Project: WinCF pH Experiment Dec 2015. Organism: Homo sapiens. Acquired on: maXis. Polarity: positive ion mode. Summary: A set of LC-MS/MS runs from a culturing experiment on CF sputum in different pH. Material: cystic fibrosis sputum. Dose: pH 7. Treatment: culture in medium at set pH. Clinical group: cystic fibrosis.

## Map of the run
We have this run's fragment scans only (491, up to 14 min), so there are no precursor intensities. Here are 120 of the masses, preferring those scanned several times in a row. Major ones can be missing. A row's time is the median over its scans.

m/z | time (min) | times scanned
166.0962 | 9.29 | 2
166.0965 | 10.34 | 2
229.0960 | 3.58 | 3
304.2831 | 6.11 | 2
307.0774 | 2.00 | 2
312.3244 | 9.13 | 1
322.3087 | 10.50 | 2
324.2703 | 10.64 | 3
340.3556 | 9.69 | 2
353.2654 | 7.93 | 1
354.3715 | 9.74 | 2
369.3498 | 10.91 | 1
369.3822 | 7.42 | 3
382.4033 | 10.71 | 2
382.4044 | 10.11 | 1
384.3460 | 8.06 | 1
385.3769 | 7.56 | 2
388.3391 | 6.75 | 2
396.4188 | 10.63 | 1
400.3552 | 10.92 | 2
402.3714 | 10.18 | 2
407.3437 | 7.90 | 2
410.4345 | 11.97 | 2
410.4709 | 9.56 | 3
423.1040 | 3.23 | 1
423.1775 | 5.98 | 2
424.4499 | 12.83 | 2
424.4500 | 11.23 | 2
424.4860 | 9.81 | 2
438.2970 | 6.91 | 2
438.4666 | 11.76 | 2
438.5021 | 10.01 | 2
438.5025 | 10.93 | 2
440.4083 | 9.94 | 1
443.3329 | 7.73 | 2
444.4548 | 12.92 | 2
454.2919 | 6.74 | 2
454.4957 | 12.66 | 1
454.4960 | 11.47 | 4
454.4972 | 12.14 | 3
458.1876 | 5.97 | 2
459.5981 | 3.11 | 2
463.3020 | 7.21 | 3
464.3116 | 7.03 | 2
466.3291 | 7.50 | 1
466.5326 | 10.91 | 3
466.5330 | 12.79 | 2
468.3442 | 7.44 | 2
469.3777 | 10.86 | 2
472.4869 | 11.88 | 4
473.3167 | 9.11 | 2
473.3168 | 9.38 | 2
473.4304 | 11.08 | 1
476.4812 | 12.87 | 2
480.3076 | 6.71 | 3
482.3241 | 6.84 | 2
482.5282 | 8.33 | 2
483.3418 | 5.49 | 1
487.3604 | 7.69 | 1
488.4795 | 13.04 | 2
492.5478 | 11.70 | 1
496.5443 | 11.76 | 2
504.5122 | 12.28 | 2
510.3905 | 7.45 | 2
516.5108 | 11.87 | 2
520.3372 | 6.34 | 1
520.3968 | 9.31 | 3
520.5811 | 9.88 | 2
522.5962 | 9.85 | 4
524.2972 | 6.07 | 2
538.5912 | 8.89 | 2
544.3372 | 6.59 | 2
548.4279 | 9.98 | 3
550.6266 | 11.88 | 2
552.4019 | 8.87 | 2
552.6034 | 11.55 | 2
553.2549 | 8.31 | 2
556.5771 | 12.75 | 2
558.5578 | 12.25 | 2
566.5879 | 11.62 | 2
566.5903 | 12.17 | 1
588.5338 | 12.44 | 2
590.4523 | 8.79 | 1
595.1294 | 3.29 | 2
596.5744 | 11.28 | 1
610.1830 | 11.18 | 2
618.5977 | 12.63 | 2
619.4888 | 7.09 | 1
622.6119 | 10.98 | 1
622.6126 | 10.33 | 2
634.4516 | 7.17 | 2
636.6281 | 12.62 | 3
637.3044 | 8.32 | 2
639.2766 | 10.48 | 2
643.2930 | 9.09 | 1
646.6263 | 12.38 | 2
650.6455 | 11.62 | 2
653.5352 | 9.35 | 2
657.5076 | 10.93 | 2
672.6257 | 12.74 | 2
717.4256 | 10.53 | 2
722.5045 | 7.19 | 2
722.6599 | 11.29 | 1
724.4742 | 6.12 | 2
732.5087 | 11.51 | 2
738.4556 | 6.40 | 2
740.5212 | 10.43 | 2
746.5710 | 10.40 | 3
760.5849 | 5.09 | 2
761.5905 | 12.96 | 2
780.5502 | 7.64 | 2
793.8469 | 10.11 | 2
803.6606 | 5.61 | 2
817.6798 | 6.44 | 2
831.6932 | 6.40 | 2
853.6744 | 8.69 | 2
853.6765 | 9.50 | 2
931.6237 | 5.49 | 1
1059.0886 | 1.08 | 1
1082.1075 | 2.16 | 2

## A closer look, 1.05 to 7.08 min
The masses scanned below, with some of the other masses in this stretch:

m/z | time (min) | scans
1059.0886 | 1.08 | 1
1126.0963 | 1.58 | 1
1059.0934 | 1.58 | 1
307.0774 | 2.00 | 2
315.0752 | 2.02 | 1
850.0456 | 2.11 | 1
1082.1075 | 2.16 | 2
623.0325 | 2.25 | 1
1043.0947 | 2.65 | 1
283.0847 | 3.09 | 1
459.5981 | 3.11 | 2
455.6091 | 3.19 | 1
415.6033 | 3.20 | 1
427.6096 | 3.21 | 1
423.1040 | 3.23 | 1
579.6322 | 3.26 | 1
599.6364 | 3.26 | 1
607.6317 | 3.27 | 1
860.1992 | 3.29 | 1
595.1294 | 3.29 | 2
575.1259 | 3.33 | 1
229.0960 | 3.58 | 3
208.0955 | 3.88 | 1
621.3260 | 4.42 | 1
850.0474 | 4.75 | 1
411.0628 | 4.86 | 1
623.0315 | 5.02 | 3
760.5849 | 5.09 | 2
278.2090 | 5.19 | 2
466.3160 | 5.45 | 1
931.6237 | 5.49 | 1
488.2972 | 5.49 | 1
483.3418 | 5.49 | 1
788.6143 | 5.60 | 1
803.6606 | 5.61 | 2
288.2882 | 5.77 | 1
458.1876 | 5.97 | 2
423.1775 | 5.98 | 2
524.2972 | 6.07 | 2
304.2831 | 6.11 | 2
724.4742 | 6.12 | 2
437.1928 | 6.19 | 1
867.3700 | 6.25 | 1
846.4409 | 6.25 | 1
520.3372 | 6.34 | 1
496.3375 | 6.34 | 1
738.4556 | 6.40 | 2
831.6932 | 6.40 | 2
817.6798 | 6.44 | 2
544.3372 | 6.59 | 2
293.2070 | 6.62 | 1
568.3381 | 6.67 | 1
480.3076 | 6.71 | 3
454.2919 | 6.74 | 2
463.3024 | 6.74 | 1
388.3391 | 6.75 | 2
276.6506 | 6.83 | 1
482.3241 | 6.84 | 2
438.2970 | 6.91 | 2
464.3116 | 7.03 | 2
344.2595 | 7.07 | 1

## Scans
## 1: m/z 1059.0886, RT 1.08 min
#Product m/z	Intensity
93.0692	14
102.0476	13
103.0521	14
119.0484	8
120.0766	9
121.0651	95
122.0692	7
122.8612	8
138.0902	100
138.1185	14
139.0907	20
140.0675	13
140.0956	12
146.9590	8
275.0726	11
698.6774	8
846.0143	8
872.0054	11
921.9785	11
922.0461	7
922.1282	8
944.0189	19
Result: By mass alone: 121.0651 C8H9O+, 93.0692 C7H9+. Formula: undetermined. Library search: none.

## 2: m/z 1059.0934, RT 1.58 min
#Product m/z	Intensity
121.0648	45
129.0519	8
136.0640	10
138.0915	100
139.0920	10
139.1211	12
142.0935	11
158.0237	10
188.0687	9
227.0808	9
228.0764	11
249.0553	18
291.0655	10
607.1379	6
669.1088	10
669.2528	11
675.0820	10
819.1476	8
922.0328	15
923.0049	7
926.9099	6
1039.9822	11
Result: By mass alone: 138.0915 C8H12NO+, 121.0648 C8H9O+. Formula: undetermined. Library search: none.

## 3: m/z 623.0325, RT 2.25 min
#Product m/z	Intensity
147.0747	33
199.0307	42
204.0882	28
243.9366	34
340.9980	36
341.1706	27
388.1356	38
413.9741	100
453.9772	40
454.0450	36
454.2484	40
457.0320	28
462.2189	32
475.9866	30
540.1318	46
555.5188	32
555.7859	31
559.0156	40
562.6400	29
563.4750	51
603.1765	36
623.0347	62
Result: Precursor loses CH2O2 + H2O to 559.0156. By mass alone: 147.0747 C5H11N2O3+. Formula: undetermined. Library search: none.

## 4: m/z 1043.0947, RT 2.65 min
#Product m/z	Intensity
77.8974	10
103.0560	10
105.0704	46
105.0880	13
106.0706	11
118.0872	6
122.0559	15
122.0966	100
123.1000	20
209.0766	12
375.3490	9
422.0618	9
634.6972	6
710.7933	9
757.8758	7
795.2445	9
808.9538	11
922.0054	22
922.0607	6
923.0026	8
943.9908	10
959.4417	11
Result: By mass alone: 122.0966 C8H12N+, 105.0704 C8H9+. Formula: undetermined. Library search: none.

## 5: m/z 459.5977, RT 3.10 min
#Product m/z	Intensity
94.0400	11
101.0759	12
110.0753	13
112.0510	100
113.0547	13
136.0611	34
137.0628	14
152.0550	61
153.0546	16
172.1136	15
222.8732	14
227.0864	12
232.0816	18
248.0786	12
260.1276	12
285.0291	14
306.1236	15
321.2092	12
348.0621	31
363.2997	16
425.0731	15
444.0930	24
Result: By mass alone: 153.0546 C8H9O3+. Formula: undetermined. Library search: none.

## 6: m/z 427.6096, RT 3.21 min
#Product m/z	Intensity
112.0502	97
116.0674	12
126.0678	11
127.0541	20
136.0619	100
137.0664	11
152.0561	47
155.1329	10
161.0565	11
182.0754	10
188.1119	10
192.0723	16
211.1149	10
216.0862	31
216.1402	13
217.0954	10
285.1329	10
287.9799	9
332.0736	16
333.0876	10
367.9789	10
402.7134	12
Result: By mass alone: 127.0541 C10H7+. Formula: undetermined. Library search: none.

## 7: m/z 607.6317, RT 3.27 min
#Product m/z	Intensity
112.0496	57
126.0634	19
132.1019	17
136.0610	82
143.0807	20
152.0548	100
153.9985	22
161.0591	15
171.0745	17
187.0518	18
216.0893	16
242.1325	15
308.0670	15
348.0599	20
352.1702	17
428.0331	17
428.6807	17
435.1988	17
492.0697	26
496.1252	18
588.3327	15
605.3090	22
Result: By mass alone: 143.0807 C6H11N2O2+, 132.1019 C6H14NO2+, 112.0496 C4H6N3O+. Formula: undetermined. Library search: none.

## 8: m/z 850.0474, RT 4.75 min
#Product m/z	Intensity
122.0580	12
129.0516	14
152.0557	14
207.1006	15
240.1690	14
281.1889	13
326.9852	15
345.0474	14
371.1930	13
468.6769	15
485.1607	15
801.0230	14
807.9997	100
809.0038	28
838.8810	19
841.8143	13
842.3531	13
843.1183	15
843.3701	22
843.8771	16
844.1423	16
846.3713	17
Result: Precursor loses C3H6 to 807.9997. Formula: undetermined. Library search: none.

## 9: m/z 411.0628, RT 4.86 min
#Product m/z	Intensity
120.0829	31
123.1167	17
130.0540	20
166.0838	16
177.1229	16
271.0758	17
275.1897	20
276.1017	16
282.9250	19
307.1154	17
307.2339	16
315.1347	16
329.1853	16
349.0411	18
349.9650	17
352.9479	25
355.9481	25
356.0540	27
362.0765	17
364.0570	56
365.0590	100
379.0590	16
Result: Precursor loses CH2O2 to 365.0590. By mass alone: 123.1167 C9H15+. Formula: undetermined. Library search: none.

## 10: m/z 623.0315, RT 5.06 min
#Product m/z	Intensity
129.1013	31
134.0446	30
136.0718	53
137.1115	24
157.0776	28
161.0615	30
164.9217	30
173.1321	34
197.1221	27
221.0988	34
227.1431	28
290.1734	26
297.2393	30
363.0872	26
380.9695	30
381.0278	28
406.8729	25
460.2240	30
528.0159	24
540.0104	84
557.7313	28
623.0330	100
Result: By mass alone: 173.1321 C13H17+. Formula: undetermined. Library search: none.

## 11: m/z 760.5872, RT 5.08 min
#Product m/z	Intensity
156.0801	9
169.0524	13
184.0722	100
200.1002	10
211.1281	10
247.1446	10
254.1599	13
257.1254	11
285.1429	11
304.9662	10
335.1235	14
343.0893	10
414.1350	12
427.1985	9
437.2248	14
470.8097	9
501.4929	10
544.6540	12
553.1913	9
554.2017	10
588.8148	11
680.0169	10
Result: By mass alone: 156.0801 C11H10N+. Formula: undetermined. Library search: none.

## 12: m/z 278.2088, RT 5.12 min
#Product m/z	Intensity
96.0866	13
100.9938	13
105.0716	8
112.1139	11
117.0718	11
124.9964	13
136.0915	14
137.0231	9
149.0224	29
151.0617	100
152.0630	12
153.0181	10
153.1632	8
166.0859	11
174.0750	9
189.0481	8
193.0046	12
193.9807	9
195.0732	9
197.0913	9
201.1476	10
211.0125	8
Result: Tentatively 2-Ethylhexyl 4-(dimethylamino)benzoate, CCCCC(CC)COC(=O)c1ccc(N(C)C)cc1 (C17H27NO2, [M+H]+). Some main peaks are unassigned, so the spectrum may be mixed.

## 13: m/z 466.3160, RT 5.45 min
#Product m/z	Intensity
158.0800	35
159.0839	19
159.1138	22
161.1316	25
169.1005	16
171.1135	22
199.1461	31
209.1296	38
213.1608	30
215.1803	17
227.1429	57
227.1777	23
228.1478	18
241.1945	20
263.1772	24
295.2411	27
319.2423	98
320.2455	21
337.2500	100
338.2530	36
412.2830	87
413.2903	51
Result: Ion formula C26H44NO6+; adduct and structure open. Possibly formed in the source.
Annotated peaks:
- m/z 158.0800 C7H12NO3+
- m/z 161.1316 C12H17+
- m/z 169.1005 C13H13+
- m/z 199.1461 C15H19+
- m/z 227.1429 C16H19O+
- m/z 227.1777 C17H23+
- m/z 241.1945 C18H25+
- m/z 319.2423 C24H31+
- m/z 337.2500 C24H33O+
- m/z 412.2830 C26H38NO3+
- m/z 413.2903 C23H41O6+

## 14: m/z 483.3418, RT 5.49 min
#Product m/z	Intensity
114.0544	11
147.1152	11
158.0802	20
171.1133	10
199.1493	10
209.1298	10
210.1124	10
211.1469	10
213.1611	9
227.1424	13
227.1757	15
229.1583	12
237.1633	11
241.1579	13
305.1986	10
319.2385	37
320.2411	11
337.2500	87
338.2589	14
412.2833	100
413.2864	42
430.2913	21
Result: C26H43NO6, [M+NH4]+: glycocholic acid or an isomer (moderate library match). CC(CCC(=O)NCC(=O)O)C1CCC2C3C(O)CC4CC(O)CCC4(C)C3CC(O)C12C. Class: Lipids and lipid-like molecules / Steroids and steroid derivatives.
Annotated peaks:
- m/z 147.1152 C11H15+
- m/z 158.0802 C7H12NO3+
- m/z 211.1469 C16H19+
- m/z 227.1424 C16H19O+
- m/z 227.1757 C12H23N2O2+
- m/z 229.1583 C16H21O+
- m/z 237.1633 C18H21+
- m/z 241.1579 C17H21O+
- m/z 337.2500 C24H33O+
- m/z 338.2589 C24H34O+•
- m/z 412.2833 C26H38NO3+
- m/z 430.2913 C26H40NO4+

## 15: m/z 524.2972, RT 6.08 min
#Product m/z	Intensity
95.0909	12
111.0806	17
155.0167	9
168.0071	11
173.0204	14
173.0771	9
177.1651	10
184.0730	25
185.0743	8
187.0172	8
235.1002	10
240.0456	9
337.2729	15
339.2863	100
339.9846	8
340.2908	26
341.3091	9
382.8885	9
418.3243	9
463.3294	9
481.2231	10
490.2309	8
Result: By mass alone: 111.0806 C7H11O+. Formula: undetermined. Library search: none.

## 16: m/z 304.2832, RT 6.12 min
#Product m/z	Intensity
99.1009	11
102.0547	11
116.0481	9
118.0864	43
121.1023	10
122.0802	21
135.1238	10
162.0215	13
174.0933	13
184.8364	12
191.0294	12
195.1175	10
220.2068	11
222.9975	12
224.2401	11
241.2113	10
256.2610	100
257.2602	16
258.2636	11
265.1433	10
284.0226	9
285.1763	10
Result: Tentative composition C17H38NO3+.
Annotated peaks:
- m/z 102.0547 C4H8NO2+
- m/z 118.0864 C5H12NO2+
- m/z 122.0802 C4H12NO3+
- m/z 256.2610 C16H34NO+

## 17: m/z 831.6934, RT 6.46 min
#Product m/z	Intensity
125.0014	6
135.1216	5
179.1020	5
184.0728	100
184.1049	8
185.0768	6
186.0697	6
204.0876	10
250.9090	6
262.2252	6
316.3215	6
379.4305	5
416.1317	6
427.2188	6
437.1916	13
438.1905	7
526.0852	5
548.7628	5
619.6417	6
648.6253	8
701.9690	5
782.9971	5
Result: Tentatively the lipid SM 42:1;O3 (C47H95N2O7P, [M+H]+).
Annotated peaks:
- m/z 179.1020 C6H15N2O4+
- m/z 184.0728 C5H15NO4P+
- m/z 204.0876 C11H12N2O2+•
- m/z 316.3215 C19H42NO2+
- m/z 379.4305 C27H55+
- m/z 648.6253 C42H82NO3+

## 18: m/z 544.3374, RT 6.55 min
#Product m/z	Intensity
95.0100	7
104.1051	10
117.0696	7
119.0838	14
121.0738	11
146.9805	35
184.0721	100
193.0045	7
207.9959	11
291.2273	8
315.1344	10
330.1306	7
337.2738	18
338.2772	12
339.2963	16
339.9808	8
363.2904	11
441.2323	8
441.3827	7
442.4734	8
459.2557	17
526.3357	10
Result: Ion formula C28H51NO7P+; adduct and structure open. This scan alone may not settle the call.
Annotated peaks:
- m/z 117.0696 C9H9+
- m/z 184.0721 C5H15NO4P+
- m/z 193.0045 C9H6O3P+
- m/z 315.1344 C15H24O5P+
- m/z 337.2738 C21H37O3+

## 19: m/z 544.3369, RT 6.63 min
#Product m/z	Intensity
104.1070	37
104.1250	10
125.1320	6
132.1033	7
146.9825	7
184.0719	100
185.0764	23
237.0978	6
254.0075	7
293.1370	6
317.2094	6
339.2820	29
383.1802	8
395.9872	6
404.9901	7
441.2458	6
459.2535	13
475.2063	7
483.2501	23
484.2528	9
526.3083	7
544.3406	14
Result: Ion formula C28H51NO7P+; adduct and structure open. Class: Glycerophospholipids.
Annotated peaks:
- m/z 104.1070 C5H14NO+
- m/z 125.1320 C9H17+
- m/z 146.9825 C4H4O4P+
- m/z 184.0719 C5H15NO4P+
- m/z 317.2094 C20H29O3+
- m/z 544.3406 precursor

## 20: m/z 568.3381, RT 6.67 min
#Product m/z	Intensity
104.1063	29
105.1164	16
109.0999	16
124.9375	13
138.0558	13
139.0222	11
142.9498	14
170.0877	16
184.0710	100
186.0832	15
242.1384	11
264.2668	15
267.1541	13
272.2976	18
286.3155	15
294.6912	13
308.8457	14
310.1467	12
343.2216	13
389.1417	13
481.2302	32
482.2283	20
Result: LPC 22:6, C30H50NO7P, [M+H]+; lysophosphatidylcholine by its class-specific fragments. Double-bond position and branching are not determined.
Annotated peaks:
- m/z 104.1063 C5H14NO+
- m/z 109.0999 C8H13+
- m/z 242.1384 C12H20NO4+
- m/z 264.2668 C18H34N+
- m/z 343.2216 C15H36O6P+
- m/z 481.2302 C25H38O7P+
- m/z 482.2283 C24H37NO7P+

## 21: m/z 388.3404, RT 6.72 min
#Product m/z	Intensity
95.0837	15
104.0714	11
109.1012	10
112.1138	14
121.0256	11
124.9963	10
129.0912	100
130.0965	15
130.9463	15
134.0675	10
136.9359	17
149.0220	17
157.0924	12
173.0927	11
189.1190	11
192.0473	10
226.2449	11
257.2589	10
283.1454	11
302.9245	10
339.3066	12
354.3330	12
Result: Tentative composition C22H46NO4+. Some main peaks are unassigned, so the spectrum may be mixed.

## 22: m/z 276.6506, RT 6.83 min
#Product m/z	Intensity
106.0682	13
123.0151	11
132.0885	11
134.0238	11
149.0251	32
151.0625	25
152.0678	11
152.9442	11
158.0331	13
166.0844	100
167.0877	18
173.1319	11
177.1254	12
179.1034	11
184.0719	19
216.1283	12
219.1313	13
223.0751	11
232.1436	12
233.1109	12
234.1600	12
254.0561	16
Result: Formula: undetermined. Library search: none.

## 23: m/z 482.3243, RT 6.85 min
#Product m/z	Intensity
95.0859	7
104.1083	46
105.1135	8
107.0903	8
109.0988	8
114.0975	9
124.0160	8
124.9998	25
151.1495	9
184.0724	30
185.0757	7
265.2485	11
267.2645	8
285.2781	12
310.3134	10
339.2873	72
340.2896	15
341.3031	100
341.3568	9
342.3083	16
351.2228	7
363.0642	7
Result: Tentative composition C27H48NO4S+. This spectrum alone may not be enough to confirm it.
Annotated peaks:
- m/z 95.0859 C7H11+
- m/z 285.2781 C18H37O2+
- m/z 339.2873 C21H39O3+
- m/z 341.3031 C21H41O3+

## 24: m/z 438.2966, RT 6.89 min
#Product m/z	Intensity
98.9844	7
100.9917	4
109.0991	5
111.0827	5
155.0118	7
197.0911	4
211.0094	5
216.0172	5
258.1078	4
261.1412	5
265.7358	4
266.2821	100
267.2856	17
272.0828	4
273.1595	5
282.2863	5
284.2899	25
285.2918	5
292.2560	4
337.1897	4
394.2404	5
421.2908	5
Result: Ion formula C21H45NO6P+; adduct and structure open.
Annotated peaks:
- m/z 98.9844 H4O4P+
- m/z 258.1078 C8H21NO6P+
- m/z 266.2821 C18H36N+

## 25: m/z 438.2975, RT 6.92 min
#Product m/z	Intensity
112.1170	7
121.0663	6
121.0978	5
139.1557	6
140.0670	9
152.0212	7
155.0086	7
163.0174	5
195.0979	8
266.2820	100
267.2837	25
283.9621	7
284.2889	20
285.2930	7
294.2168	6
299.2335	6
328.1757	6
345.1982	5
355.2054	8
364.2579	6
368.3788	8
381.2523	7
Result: Tentative composition C21H45NO6P+.
Annotated peaks:
- m/z 266.2820 C18H36N+
- m/z 294.2168 C14H33NO3P+
- m/z 364.2579 C18H39NO4P+

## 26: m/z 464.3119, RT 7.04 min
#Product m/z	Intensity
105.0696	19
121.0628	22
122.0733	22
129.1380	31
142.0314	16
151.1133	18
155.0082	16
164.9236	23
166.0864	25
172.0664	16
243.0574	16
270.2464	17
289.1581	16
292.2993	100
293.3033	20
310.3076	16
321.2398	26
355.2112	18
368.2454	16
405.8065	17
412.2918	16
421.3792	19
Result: By mass alone: 129.1380 C7H17N2+, 105.0696 C8H9+. Formula: undetermined. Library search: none.

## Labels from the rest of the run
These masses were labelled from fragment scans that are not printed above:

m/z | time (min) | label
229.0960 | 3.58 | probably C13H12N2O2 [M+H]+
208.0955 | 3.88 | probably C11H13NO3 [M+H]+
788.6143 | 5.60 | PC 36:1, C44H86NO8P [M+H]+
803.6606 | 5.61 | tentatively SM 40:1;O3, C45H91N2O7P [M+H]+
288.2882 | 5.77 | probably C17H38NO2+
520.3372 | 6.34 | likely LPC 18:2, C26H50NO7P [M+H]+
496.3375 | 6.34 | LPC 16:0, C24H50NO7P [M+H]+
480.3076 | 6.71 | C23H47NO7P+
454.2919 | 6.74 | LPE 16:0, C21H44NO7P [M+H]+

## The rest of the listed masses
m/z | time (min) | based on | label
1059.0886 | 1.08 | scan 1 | unknown
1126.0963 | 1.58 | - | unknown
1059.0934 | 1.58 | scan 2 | unknown
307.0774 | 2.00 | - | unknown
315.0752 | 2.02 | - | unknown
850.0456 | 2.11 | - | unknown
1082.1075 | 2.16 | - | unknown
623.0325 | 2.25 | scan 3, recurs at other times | unknown (perhaps background, or a peak's tail)
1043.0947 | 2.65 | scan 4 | unknown
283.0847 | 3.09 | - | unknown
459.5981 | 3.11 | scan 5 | unknown
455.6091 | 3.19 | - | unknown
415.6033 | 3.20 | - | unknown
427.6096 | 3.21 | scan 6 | unknown
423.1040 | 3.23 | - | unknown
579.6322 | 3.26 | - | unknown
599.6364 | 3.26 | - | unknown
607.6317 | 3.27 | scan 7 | unknown
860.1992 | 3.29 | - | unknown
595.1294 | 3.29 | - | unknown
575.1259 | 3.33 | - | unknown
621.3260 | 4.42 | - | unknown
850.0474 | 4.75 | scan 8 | unknown
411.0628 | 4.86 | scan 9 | unknown
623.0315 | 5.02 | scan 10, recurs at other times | unknown (perhaps background, or a peak's tail)
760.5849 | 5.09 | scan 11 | unknown
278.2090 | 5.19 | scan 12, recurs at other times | tentatively 2-Ethylhexyl 4-(dimethylamino)benzoate, C17H27NO2 [M+H]+ (the spectrum may be mixed) (perhaps background, or a peak's tail)
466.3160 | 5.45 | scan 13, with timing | probably [M+H]+ of the molecule that gives 483.3418 (tentatively glycocholic acid or an isomer)
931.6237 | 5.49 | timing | probably [2M+H]+ of the molecule that gives 483.3418 (tentatively glycocholic acid or an isomer)
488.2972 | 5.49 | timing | probably [M+Na]+ of the molecule that gives 483.3418 (tentatively glycocholic acid or an isomer)
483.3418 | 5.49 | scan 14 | tentatively glycocholic acid or an isomer, C26H43NO6 [M+NH4]+
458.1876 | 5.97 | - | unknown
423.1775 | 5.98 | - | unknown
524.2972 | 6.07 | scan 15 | unknown
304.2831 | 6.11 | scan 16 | tentatively C17H38NO3+
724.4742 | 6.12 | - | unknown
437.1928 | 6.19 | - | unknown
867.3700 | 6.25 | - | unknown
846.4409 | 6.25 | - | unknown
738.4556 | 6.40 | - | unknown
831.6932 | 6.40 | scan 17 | tentatively SM 42:1;O3, C47H95N2O7P [M+H]+
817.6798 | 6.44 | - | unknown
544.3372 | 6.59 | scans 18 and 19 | probably C28H51NO7P+
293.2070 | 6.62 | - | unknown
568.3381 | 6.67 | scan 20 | LPC 22:6, C30H50NO7P [M+H]+
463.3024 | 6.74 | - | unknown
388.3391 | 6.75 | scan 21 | tentatively C22H46NO4+ (the spectrum may be mixed)
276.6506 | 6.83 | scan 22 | unknown
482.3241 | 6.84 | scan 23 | tentatively C27H48NO4S+
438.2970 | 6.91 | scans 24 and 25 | C21H45NO6P+
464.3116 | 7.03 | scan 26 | unknown
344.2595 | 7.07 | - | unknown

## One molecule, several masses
- At 5.49 min, 4 masses probably come from one molecule, tentatively glycocholic acid or an isomer (C26H43NO6): 483.3418 [M+NH4]+, 466.3160 [M+H]+, 488.2972 [M+Na]+ and 931.6237 [2M+H]+.